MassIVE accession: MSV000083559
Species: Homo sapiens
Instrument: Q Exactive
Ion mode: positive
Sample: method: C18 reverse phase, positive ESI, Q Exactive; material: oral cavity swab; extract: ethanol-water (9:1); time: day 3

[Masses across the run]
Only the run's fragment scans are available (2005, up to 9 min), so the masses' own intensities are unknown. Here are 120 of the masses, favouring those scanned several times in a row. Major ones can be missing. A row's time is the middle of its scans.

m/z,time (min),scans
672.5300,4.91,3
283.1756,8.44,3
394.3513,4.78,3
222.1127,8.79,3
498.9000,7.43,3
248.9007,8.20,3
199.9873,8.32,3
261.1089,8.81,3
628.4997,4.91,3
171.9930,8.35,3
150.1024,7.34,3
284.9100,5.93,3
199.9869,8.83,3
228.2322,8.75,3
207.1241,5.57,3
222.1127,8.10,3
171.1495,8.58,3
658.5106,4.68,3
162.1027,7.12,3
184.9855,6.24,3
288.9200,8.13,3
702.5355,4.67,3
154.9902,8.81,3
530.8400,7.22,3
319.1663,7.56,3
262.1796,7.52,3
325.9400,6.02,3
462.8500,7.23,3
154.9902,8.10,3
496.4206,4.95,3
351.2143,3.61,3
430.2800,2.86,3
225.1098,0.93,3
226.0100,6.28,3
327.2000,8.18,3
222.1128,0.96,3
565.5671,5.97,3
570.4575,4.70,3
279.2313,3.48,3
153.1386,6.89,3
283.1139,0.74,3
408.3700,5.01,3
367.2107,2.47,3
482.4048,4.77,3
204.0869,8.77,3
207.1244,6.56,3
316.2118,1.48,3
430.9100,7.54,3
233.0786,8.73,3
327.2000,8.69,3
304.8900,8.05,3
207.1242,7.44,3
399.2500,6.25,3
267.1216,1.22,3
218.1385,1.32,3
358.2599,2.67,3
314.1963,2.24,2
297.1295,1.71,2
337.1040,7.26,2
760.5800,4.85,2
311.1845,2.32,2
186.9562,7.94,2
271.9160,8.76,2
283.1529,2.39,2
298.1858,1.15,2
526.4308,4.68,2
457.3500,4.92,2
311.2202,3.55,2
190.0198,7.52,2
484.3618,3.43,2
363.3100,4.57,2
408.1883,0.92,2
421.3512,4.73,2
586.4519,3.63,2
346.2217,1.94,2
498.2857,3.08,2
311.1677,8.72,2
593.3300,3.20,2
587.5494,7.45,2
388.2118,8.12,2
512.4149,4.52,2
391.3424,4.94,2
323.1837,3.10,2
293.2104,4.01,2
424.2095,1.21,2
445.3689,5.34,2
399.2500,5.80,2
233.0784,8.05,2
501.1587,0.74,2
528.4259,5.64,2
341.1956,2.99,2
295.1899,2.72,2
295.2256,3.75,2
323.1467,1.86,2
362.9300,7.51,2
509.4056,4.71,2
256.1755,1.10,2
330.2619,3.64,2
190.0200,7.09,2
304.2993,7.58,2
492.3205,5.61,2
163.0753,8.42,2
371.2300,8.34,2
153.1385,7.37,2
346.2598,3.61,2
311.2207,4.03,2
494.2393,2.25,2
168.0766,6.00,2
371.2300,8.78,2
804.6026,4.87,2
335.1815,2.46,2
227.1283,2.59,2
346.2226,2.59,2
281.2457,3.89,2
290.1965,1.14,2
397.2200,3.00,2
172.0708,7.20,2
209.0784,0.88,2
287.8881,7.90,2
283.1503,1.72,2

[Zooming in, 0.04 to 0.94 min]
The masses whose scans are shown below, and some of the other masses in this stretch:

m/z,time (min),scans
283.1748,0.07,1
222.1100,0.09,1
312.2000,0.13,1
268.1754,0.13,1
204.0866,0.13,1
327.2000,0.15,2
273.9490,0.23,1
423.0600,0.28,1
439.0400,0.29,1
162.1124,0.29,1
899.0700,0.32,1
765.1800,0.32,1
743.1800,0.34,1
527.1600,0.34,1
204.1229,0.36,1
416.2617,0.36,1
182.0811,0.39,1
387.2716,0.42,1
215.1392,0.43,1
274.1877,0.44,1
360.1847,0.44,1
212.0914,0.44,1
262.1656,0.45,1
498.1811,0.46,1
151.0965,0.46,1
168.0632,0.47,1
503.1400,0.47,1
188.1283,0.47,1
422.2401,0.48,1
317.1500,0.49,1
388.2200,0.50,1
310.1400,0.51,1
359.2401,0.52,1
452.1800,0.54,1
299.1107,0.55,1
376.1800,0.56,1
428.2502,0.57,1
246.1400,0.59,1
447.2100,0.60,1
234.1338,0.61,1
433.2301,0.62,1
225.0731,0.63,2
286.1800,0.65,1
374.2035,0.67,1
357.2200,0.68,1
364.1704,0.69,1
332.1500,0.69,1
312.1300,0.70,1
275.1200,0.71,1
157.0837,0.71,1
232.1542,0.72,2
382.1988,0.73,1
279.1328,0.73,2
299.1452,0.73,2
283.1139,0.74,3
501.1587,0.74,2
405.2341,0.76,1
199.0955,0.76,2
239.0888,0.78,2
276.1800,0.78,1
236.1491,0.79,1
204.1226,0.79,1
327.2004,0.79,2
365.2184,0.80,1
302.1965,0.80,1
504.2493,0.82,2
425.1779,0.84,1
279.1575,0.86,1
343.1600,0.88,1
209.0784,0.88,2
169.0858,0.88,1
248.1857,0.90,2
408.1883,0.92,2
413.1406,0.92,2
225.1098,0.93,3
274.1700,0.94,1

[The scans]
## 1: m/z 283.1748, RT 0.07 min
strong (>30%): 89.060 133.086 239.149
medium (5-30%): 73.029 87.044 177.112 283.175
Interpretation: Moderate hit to Hexaethylene glycol, O(CCOCCO)CCOCCOCCOCCO; C12H26O7 as [M+H]+. The formula is firmer than the structure.
Fragment ions:
  87.044: C4H7O2+
  89.060: C4H9O2+ (C8H18O5 lost)
  133.086: C6H13O3+ (C6H14O4 lost)
  177.112: C8H17O4+ (C4H10O3 lost)
  239.149: C10H23O6+ (C2H4O lost)
  283.175: C12H27O7+ precursor

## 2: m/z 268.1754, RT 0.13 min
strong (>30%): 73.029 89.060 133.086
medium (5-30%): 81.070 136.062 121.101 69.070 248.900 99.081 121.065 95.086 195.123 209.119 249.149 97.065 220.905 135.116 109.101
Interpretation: Likely formula C11H22O6 ([M+NH4]+, ion C11H26NO6+). Estimated probability 0.91.
Ranked candidates for C11H22O6 [M+NH4]+:
  0.10 CCOCCOCCOCCOCCOC=O (in silico)
  0.09 3-[2-[2-[2-(2-hydroxyethoxy)ethoxy]ethoxy]ethoxy]propanal, O=CCCOCCOCCOCCOCCO
  0.04 2-[2-[2-[2-(oxiran-2-ylmethoxy)ethoxy]ethoxy]ethoxy]ethanol, OCCOCCOCCOCCOCC1CO1
  0.77 not listed
Fragment ions:
  69.070: C5H9+
  73.029: C3H5O2+
  81.070: C6H9+
  89.060: C4H9O2+ (C7H17NO4 lost)
  95.086: C7H11+
  97.065: C6H9O+
  99.081: C6H11O+
  109.101: C8H13+
  121.065: C8H9O+
  121.101: C9H13+
  133.086: C6H13O3+ (C5H13NO3 lost)
  135.116: C10H15+
  195.123: C8H19O5+ (C3H7NO lost)

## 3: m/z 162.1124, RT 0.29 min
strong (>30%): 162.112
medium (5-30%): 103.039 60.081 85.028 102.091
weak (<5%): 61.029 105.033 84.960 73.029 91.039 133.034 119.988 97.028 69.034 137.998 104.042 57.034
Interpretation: The ion is C7H16NO3+. Estimated probability 1.00.
Fragment ions:
  60.081: C3H10N+ (C4H6O3 lost)
  61.029: C2H5O2+ (C5H11NO lost)
  69.034: C4H5O+
  73.029: C3H5O2+ (C4H11NO lost)
  85.028: C4H5O2+
  91.039: C3H7O3+ (C4H9N lost)
  102.091: C5H12NO+ (C2H4O2 lost)
  103.039: C4H7O3+ (C3H9N lost)
  162.112: C7H16NO3+ precursor

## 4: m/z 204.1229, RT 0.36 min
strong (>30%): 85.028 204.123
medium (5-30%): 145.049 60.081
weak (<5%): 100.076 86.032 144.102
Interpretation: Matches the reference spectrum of Acetylcarnitine. Formula C9H18NO4, ion [M]+, structure CC(=O)OC(CC(=O)O)C[N+](C)(C)C. Isomers are not excluded.
Fragment ions:
  60.081: C3H10N+ protonated trimethylamine
  85.028: C4H5O2+ acylcarnitine marker
  144.102: C7H14NO2+ (C2H4O2 lost)
  145.049: C6H9O4+ (piece *CC(CC(=O)O)OC(C)=O)
  204.123: C9H18NO4+ precursor

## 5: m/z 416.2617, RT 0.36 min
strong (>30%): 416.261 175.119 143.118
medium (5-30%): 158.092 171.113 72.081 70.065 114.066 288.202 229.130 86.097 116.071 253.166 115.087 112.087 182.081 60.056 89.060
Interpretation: Ion formula probably C17H34N7O5+. Estimated probability 0.61.
Fragment ions:
  70.065: C4H8N+
  72.081: C4H10N+
  86.097: C5H12N+
  112.087: C5H10N3+
  114.066: C4H8N3O+
  115.087: C5H11N2O+
  116.071: C5H10NO2+
  143.118: C7H15N2O+
  158.092: C6H12N3O2+
  171.113: C8H15N2O2+
  175.119: C6H15N4O2+
  182.081: C9H12NO3+
  229.130: C9H17N4O3+ (C8H17N3O2 lost)
  253.166: C12H21N4O2+ (C5H13N3O3 lost)
  288.202: C12H26N5O3+ (C5H8N2O2 lost)
  416.261: C17H34N7O5+ precursor

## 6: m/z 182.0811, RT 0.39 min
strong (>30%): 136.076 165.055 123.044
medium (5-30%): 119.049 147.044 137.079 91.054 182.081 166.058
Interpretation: C9H11NO3, seen as [M+H]+. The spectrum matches Tyrosine, C(=O)(O)C(N)Cc1ccc(O)cc1 (MSI level 2). Isomers are not excluded.
Fragment ions:
  91.054: C7H7+ (C2H5NO3 lost)
  119.049: C8H7O+ (CH5NO2 lost)
  123.044: C7H7O2+ (C2H5NO lost)
  136.076: C8H10NO+ (CH2O2 lost)
  147.044: C9H7O2+ (H2O + NH3 lost)
  165.055: C9H9O3+ (NH3 lost)
  182.081: C9H12NO3+ precursor

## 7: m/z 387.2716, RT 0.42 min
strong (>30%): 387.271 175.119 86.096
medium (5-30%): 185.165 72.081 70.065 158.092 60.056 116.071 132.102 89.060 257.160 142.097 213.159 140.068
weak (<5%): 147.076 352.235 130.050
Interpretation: Tentatively isoleucylvalylarginine, CCC(C)C(N)C(=O)NC(C(=O)NC(CCCN=C(N)N)C(=O)O)C(C)C or a related isomer (C17H34N6O4, [M+H]+). Estimated probability 0.52.
Ranked candidates for C17H34N6O4 [M+H]+:
  0.19 isoleucylvalylarginine, CCC(C)C(N)C(=O)NC(C(=O)NC(CCCN=C(N)N)C(=O)O)C(C)C
  0.08 leucylvalylarginine, CC(C)CC(N)C(=O)NC(C(=O)NC(CCCNC(=N)N)C(=O)O)C(C)C
  0.05 valylleucylarginine, CC(C)CC(NC(=O)C(N)C(C)C)C(=O)NC(CCCN=C(N)N)C(=O)O
  0.05 VIR, CCC(C)C(NC(=O)C(N)C(C)C)C(=O)NC(CCCN=C(N)N)C(=O)O
  0.63 not listed
Fragment ions:
  70.065: C4H8N+
  72.081: C4H10N+
  86.096: C5H12N+
  116.071: C5H10NO2+
  130.050: C5H8NO3+
  132.102: C6H14NO2+
  142.097: C6H12N3O+
  147.076: C5H11N2O3+
  158.092: C6H12N3O2+
  175.119: C6H15N4O2+
  185.165: C10H21N2O+
  213.159: C11H21N2O2+ (C6H14N4O2 lost)
  257.160: C11H21N4O3+ (C6H14N2O lost)
  352.235: C17H30N5O3+ (H2O + NH3 lost)
  387.271: C17H35N6O4+ precursor

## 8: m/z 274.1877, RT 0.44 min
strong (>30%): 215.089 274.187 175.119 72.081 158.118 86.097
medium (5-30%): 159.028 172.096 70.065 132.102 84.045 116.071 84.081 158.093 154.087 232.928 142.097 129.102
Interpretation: Ion formula probably C11H24N5O3+. Estimated probability 0.89.
Fragment ions:
  70.065: C4H8N+
  72.081: C4H10N+
  84.045: C4H6NO+ (C7H18N4O2 lost)
  84.081: C5H10N+ (C6H14N4O3 lost)
  86.097: C5H12N+ (C6H12N4O3 lost)
  116.071: C5H10NO2+ (C6H14N4O lost)
  129.102: C6H13N2O+ (C5H11N3O2 lost)
  132.102: C6H14NO2+ (C5H10N4O lost)
  142.097: C6H12N3O+ (C5H12N2O2 lost)
  154.087: C8H12NO2+ (C3H12N4O lost)
  158.093: C6H12N3O2+ (C5H12N2O lost)
  158.118: C8H16NO2+ (C3H8N4O lost)
  172.096: C8H14NO3+ (C3H10N4 lost)
  175.119: C6H15N4O2+ (C5H9NO lost)
  274.187: C11H24N5O3+ precursor

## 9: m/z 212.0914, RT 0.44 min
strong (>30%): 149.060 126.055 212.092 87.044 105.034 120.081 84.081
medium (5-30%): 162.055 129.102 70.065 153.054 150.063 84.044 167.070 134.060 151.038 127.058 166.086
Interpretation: The ion is C10H14NO4+. Estimated probability 0.99.
Ranked candidates for C10H13NO4 [M+H]+:
  0.25 4-(3-hydroxy-2-methyl-4-oxo-1-pyridinyl)butanoic acid, Cc1c(O)c(=O)ccn1CCCC(=O)O
  0.75 not listed
Fragment ions:
  70.065: C4H8N+ (C6H6O4 lost)
  84.044: C4H6NO+ (C6H8O3 lost)
  84.081: C5H10N+ (C5H4O4 lost)
  87.044: C4H7O2+ (C6H7NO2 lost)
  105.034: C7H5O+ (C3H9NO3 lost)
  120.081: C8H10N+ (C2H4O4 lost)
  126.055: C6H8NO2+ (C4H6O2 lost)
  134.060: C8H8NO+ (C2H6O3 lost)
  149.060: C9H9O2+ (CH5NO2 lost)
  151.038: C8H7O3+ (C2H7NO lost)
  153.054: C8H9O3+ (C2H5NO lost)
  162.055: C9H8NO2+
  166.086: C9H12NO2+ (CH2O2 lost)
  167.070: C9H11O3+ (CH3NO lost)
  212.092: C10H14NO4+ precursor

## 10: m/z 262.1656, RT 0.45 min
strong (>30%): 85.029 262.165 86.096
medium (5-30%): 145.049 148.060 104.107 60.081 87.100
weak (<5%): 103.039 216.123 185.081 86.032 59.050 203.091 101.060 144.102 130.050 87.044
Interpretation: CAR 5:0;O, C12H23NO5, [M+H]+; acylcarnitine by its class-specific fragments. Only the carbons, unsaturation and extra oxygens of the chain are known.
Fragment ions:
  59.050: C3H7O+
  60.081: C3H10N+
  85.029: C4H5O2+ (C8H19NO3 lost)
  86.096: C5H12N+ (C7H12O5 lost)
  103.039: C4H7O3+ (C8H17NO2 lost)
  104.107: C5H14NO+ (C7H10O4 lost)
  145.049: C6H9O4+ (C6H15NO lost)
  148.060: C5H10NO4+ (C7H14O lost)
  185.081: C9H13O4+
  203.091: C9H15O5+ (C3H9N lost)
  216.123: C10H18NO4+ (C2H6O lost)
  262.165: C12H24NO5+ precursor

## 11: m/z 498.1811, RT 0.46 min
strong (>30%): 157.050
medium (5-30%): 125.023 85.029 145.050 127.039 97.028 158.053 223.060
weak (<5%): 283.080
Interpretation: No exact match. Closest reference: Orcinol gentiobioside, Cc1cc(O)cc(OC2OC(COC3OC(CO)C(O)C(O)C3O)C(O)C(O)C2O)c1 ([M+NH4]+ 466.1919), shifted by +31.9898 (+O2). (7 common, 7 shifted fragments) That gives C19H28O14 ([M+NH4]+). Most simply two more oxygens, position undetermined. The link is tentative.
Fragment ions:
  85.029: C4H5O2+
  97.028: C5H5O2+
  127.039: C6H7O3+
  145.050: C6H9O4+
  157.050: C7H9O4+
  223.060: C11H11O5+

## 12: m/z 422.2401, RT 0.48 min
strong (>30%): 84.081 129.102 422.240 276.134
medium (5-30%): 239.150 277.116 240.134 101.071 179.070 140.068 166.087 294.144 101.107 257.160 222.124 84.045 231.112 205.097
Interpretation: Tentatively Lys-Gln-Phe, NCCCCC(N)C(=O)NC(CCC(N)=O)C(=O)NC(Cc1ccccc1)C(=O)O or a related isomer (C20H31N5O5, [M+H]+). Estimated probability 0.60.
Fragment ions:
  84.045: C4H6NO+
  84.081: C5H10N+
  101.071: C4H9N2O+
  101.107: C5H13N2+
  129.102: C6H13N2O+
  166.087: C9H12NO2+
  179.070: C10H11O3+
  205.097: C11H13N2O2+
  222.124: C11H16N3O2+
  231.112: C13H15N2O2+ (C7H17N3O3 lost)
  239.150: C11H19N4O2+ (C9H13NO3 lost)
  240.134: C11H18N3O3+ (C9H14N2O2 lost)
  257.160: C11H21N4O3+ (C9H11NO2 lost)
  276.134: C14H18N3O3+ (C6H14N2O2 lost)
  277.116: C12H15N5O3+•
  294.144: C14H20N3O4+ (C6H12N2O lost)
  422.240: C20H32N5O5+ precursor

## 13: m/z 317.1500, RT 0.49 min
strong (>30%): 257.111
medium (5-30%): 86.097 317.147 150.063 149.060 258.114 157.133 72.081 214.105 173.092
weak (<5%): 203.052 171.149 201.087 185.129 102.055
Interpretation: Small ions: 86.097 C5H12N+, 72.081 C4H10N+. Often a marker: 86.097 (leucine or isoleucine immonium); isomers are possible.

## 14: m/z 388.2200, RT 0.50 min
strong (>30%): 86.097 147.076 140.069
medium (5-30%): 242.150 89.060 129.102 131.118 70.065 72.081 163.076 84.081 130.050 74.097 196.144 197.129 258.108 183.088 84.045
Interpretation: Small ions: 147.076 C5H11N2O3+, 130.050 C5H8NO3+, 89.060 C4H9O2+, 86.097 C5H12N+, 84.081 C5H10N+, 84.045 C4H6NO+, 74.097 C4H12N+, 72.081 C4H10N+, 70.065 C4H8N+. Often a marker: 89.060 (polyethylene glycol unit), 86.097 (leucine or isoleucine immonium), 84.081 (lysine or pipecolate immonium); isomers are possible.

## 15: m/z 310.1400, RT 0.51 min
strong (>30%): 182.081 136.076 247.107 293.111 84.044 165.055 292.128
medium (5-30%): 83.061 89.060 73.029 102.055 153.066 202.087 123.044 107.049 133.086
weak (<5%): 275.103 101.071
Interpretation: Tentatively Gln-Tyr, NC(=O)CCC(N)C(=O)NC(Cc1ccc(O)cc1)C(=O)O or a related isomer (C14H19N3O5, [M+H]+). Estimated probability 0.68.
Fragment ions:
  73.029: C3H5O2+
  83.061: C4H7N2+
  84.044: C4H6NO+
  89.060: C4H9O2+
  101.071: C4H9N2O+
  102.055: C4H8NO2+
  107.049: C7H7O+
  123.044: C7H7O2+ (C7H13N3O3 lost)
  133.086: C6H13O3+ (C8H7N3O2 lost)
  136.076: C8H10NO+ (C6H10N2O4 lost)
  153.066: C7H9N2O2+ (C7H11NO3 lost)
  165.055: C9H9O3+ (C5H11N3O2 lost)
  182.081: C9H12NO3+ (C5H8N2O2 lost)
  202.087: C12H12NO2+ (C2H8N2O3 lost)
  247.107: C13H15N2O3+ (CH5NO2 lost)
  275.103: C14H15N2O4+ (H2O + NH3 lost)
  292.128: C14H18N3O4+ (H2O lost)

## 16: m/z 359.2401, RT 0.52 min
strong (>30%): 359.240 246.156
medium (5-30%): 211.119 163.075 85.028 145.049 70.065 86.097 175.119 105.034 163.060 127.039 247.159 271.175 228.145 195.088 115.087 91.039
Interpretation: Tentative formulas, best first: C15H31N6O4+, score 0.83. If right, neutral C15H30N6O4, [M+H]+. Assuming C15H31N6O4+: peaks explained: 271.175 C12H23N4O3+, 246.156 C9H20N5O3+, 228.145 C9H18N5O2+, 211.119 C9H15N4O2+, 195.088 C8H11N4O2+, 175.119 C6H15N4O2+, 163.075 C10H11O2+, 145.049 C6H9O4+, 127.039 C6H7O3+, 115.087 C5H11N2O+, 105.034 C7H5O+, 91.039 C3H7O3+, 86.097 C5H12N+, 85.028 C4H5O2+, 70.065 C4H8N+.

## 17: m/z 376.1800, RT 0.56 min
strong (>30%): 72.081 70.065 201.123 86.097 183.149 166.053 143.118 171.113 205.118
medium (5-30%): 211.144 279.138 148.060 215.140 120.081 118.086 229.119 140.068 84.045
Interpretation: Small ions: 120.081 C8H10N+, 118.086 C5H12NO2+, 86.097 C5H12N+, 84.045 C4H6NO+, 72.081 C4H10N+, 70.065 C4H8N+. Often a marker: 120.081 (phenylalanine immonium), 86.097 (leucine or isoleucine immonium), 70.065 (proline immonium); isomers are possible.

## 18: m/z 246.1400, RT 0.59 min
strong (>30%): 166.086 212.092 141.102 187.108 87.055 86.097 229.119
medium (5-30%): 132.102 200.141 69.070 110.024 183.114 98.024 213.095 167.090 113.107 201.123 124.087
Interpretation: Small ions: 113.107 C6H13N2+, 87.055 C3H7N2O+.

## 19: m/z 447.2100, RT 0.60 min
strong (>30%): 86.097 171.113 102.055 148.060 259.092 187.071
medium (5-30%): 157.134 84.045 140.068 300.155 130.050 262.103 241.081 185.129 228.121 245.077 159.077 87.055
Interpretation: Ion formula probably C18H31N4O9+. Estimated probability 0.56.
Fragment ions:
  84.045: C4H6NO+
  86.097: C5H12N+
  87.055: C3H7N2O+
  102.055: C4H8NO2+
  130.050: C5H8NO3+
  148.060: C5H10NO4+
  157.134: C8H17N2O+
  159.077: C6H11N2O3+
  171.113: C8H15N2O2+
  185.129: C9H17N2O2+
  187.071: C7H11N2O4+
  228.121: C9H16N4O3+•
  241.081: C10H13N2O5+
  245.077: C9H13N2O6+
  259.092: C10H15N2O6+ (C8H16N2O3 lost)
  262.103: C9H16N3O6+ (C9H15NO3 lost)
  300.155: C13H22N3O5+ (C5H9NO4 lost)

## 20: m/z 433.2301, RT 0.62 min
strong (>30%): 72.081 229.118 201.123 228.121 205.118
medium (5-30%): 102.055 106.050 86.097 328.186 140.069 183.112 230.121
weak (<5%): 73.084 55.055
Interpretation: Small ions: 106.050 C3H8NO3+, 102.055 C4H8NO2+, 86.097 C5H12N+, 72.081 C4H10N+.

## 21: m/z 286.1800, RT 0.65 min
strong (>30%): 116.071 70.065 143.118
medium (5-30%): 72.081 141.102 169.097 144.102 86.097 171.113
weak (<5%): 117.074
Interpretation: Small ions: 116.071 C5H10NO2+, 86.097 C5H12N+, 72.081 C4H10N+, 70.065 C4H8N+. Often a marker: 70.065 (proline immonium); isomers are possible.

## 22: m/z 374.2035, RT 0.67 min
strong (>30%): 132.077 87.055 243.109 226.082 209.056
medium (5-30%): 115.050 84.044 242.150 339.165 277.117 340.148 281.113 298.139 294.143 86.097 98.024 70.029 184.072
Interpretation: Tentatively Asn-Gln-Ile, CCC(C)C(NC(=O)C(CCC(N)=O)NC(=O)C(N)CC(N)=O)C(=O)O or a related isomer (C15H27N5O6, [M+H]+). Estimated probability 0.51.
Ranked candidates for C15H27N5O6 [M+H]+:
  0.20 Asn-Gln-Ile, CCC(C)C(NC(=O)C(CCC(N)=O)NC(=O)C(N)CC(N)=O)C(=O)O
  0.11 Asn-Gln-Leu, CC(C)CC(NC(=O)C(CCC(N)=O)NC(=O)C(N)CC(N)=O)C(=O)O
  0.69 not listed
Fragment ions:
  70.029: C3H4NO+
  84.044: C4H6NO+
  86.097: C5H12N+
  87.055: C3H7N2O+
  98.024: C4H4NO2+
  115.050: C4H7N2O2+
  132.077: C4H10N3O2+
  184.072: C7H10N3O3+ (C8H18N2O3 lost)
  226.082: C9H12N3O4+ (C6H16N2O2 lost)
  242.150: C11H20N3O3+ (C4H8N2O3 lost)
  243.109: C9H15N4O4+ (C6H13NO2 lost)
  277.117: C14H17N2O4+
  281.113: C13H17N2O5+
  298.139: C13H20N3O5+ (C2H8N2O lost)
  339.165: C15H23N4O5+ (H2O + NH3 lost)

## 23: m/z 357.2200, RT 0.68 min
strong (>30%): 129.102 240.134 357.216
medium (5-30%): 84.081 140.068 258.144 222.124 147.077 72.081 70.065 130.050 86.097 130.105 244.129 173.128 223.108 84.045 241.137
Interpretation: Small ions: 147.077 C5H11N2O3+, 130.050 C5H8NO3+, 86.097 C5H12N+, 84.081 C5H10N+, 84.045 C4H6NO+, 72.081 C4H10N+, 70.065 C4H8N+. Often a marker: 84.081 (lysine or pipecolate immonium); isomers are possible.

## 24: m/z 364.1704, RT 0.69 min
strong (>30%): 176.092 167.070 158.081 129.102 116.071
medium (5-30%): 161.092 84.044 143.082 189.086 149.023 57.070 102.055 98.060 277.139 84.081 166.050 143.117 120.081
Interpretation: Tentative formulas, best first: C14H26N3O8+, score 0.52. If right, neutral C14H25N3O8, [M+H]+. Assuming C14H26N3O8+: assigned ions: 277.139 C11H21N2O6+, 189.086 C7H13N2O4+, 176.092 C7H14NO4+, 167.070 C9H11O3+, 166.050 C8H8NO3+, 161.092 C6H13N2O3+, 158.081 C7H12NO3+, 149.023 C8H5O3+, 143.117 C7H15N2O+, 143.082 C6H11N2O2+, 129.102 C6H13N2O+, 120.081 C8H10N+, 116.071 C5H10NO2+, 102.055 C4H8NO2+, 98.060 C5H8NO+, 84.081 C5H10N+, 84.044 C4H6NO+, 57.070 C4H9+. Precursor loses C8H13NO5 to 161.092.

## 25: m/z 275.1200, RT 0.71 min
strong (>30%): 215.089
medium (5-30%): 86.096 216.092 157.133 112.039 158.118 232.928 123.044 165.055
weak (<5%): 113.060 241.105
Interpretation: Small ions: 86.096 C5H12N+. Often a marker: 86.096 (leucine or isoleucine immonium); isomers are possible.

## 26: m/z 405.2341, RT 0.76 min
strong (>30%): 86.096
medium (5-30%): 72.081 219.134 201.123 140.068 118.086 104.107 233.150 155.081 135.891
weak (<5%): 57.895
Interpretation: Tentative formulas, best first: C17H33N4O7+, score 0.15. Small ions: 118.086 C5H12NO2+, 104.107 C5H14NO+, 86.096 C5H12N+, 72.081 C4H10N+. Often a marker: 86.096 (leucine or isoleucine immonium); isomers are possible.

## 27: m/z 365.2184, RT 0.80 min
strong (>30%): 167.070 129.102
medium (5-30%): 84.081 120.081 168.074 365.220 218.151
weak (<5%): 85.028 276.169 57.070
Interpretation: Tentative formulas, best first: C18H29N4O4+, score 0.42. Small ions: 120.081 C8H10N+, 84.081 C5H10N+. Often a marker: 84.081 (lysine or pipecolate immonium); isomers are possible.

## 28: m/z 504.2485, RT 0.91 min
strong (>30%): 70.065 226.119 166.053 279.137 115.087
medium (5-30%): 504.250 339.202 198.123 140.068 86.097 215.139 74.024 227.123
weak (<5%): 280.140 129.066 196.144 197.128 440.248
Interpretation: Ion formula probably C21H38N5O7S+. The call may need more than this one scan. Estimated probability 0.56.
Fragment ions:
  70.065: C4H8N+
  74.024: C2H4NO2+
  86.097: C5H12N+
  115.087: C5H11N2O+
  129.066: C5H9N2O2+
  166.053: C5H12NO3S+
  198.123: C9H16N3O2+
  215.139: C10H19N2O3+
  226.119: C10H16N3O3+
  339.202: C16H27N4O4+ (C5H11NO3S lost)
  504.250: C21H38N5O7S+ precursor

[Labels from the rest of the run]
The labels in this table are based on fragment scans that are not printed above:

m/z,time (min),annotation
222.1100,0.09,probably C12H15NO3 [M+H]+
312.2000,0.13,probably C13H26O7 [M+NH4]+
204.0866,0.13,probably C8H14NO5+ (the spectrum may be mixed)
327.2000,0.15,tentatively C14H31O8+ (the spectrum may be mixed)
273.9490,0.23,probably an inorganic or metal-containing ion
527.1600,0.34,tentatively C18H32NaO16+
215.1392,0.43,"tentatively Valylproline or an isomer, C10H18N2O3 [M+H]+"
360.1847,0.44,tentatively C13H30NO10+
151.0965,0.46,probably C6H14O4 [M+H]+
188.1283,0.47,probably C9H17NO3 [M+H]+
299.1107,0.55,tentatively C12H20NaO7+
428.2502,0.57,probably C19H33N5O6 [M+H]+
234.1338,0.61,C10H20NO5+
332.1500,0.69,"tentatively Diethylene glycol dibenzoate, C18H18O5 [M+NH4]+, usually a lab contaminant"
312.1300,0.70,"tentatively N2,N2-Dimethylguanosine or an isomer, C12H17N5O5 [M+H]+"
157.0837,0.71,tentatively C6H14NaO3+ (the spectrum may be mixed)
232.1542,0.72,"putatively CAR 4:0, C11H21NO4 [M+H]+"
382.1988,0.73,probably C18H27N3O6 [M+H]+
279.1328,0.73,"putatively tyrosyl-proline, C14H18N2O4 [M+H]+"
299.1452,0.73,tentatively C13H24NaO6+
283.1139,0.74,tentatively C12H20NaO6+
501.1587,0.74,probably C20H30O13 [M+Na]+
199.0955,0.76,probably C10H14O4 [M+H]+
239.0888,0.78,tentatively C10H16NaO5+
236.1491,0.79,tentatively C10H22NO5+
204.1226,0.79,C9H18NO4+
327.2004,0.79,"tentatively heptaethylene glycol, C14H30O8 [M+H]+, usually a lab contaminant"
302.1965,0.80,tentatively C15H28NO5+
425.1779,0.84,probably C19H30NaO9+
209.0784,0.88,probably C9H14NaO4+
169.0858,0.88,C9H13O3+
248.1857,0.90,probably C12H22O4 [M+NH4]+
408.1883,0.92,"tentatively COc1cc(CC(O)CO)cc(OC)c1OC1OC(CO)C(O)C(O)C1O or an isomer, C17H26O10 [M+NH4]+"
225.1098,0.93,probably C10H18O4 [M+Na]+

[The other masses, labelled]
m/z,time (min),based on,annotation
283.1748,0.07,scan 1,"tentatively Hexaethylene glycol or an isomer, C12H26O7 [M+H]+, usually a lab contaminant"
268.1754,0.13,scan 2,probably C11H22O6 [M+NH4]+
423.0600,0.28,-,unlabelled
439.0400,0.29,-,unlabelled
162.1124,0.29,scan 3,C7H16NO3+
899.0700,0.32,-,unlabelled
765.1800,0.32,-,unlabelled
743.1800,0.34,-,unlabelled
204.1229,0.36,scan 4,"putatively Acetylcarnitine, C9H18NO4 [M]+"
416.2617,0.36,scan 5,tentatively C17H34N7O5+
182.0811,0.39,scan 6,"putatively Tyrosine, C9H11NO3 [M+H]+"
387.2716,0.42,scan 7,"tentatively isoleucylvalylarginine or an isomer, C17H34N6O4 [M+H]+"
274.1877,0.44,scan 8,tentatively C11H24N5O3+
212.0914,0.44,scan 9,C10H14NO4+
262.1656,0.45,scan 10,"CAR 5:0;O, C12H23NO5 [M+H]+"
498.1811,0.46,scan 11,probably C19H28O14 [M+NH4]+
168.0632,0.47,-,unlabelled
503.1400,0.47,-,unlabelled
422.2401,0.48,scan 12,"tentatively Lys-Gln-Phe or an isomer, C20H31N5O5 [M+H]+"
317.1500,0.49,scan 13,unlabelled
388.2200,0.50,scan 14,unlabelled
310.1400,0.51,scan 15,"tentatively Gln-Tyr or an isomer, C14H19N3O5 [M+H]+"
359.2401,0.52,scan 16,unlabelled
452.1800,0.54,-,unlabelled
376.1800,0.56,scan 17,unlabelled
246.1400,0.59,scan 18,unlabelled
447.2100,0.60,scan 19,tentatively C18H31N4O9+
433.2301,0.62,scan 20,unlabelled
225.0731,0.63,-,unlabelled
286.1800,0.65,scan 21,unlabelled
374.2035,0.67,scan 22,"tentatively Asn-Gln-Ile or an isomer, C15H27N5O6 [M+H]+"
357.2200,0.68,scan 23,unlabelled
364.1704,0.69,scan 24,unlabelled
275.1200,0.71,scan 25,unlabelled
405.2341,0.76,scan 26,unlabelled
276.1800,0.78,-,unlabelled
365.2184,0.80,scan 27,unlabelled
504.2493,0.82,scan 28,tentatively C21H38N5O7S+
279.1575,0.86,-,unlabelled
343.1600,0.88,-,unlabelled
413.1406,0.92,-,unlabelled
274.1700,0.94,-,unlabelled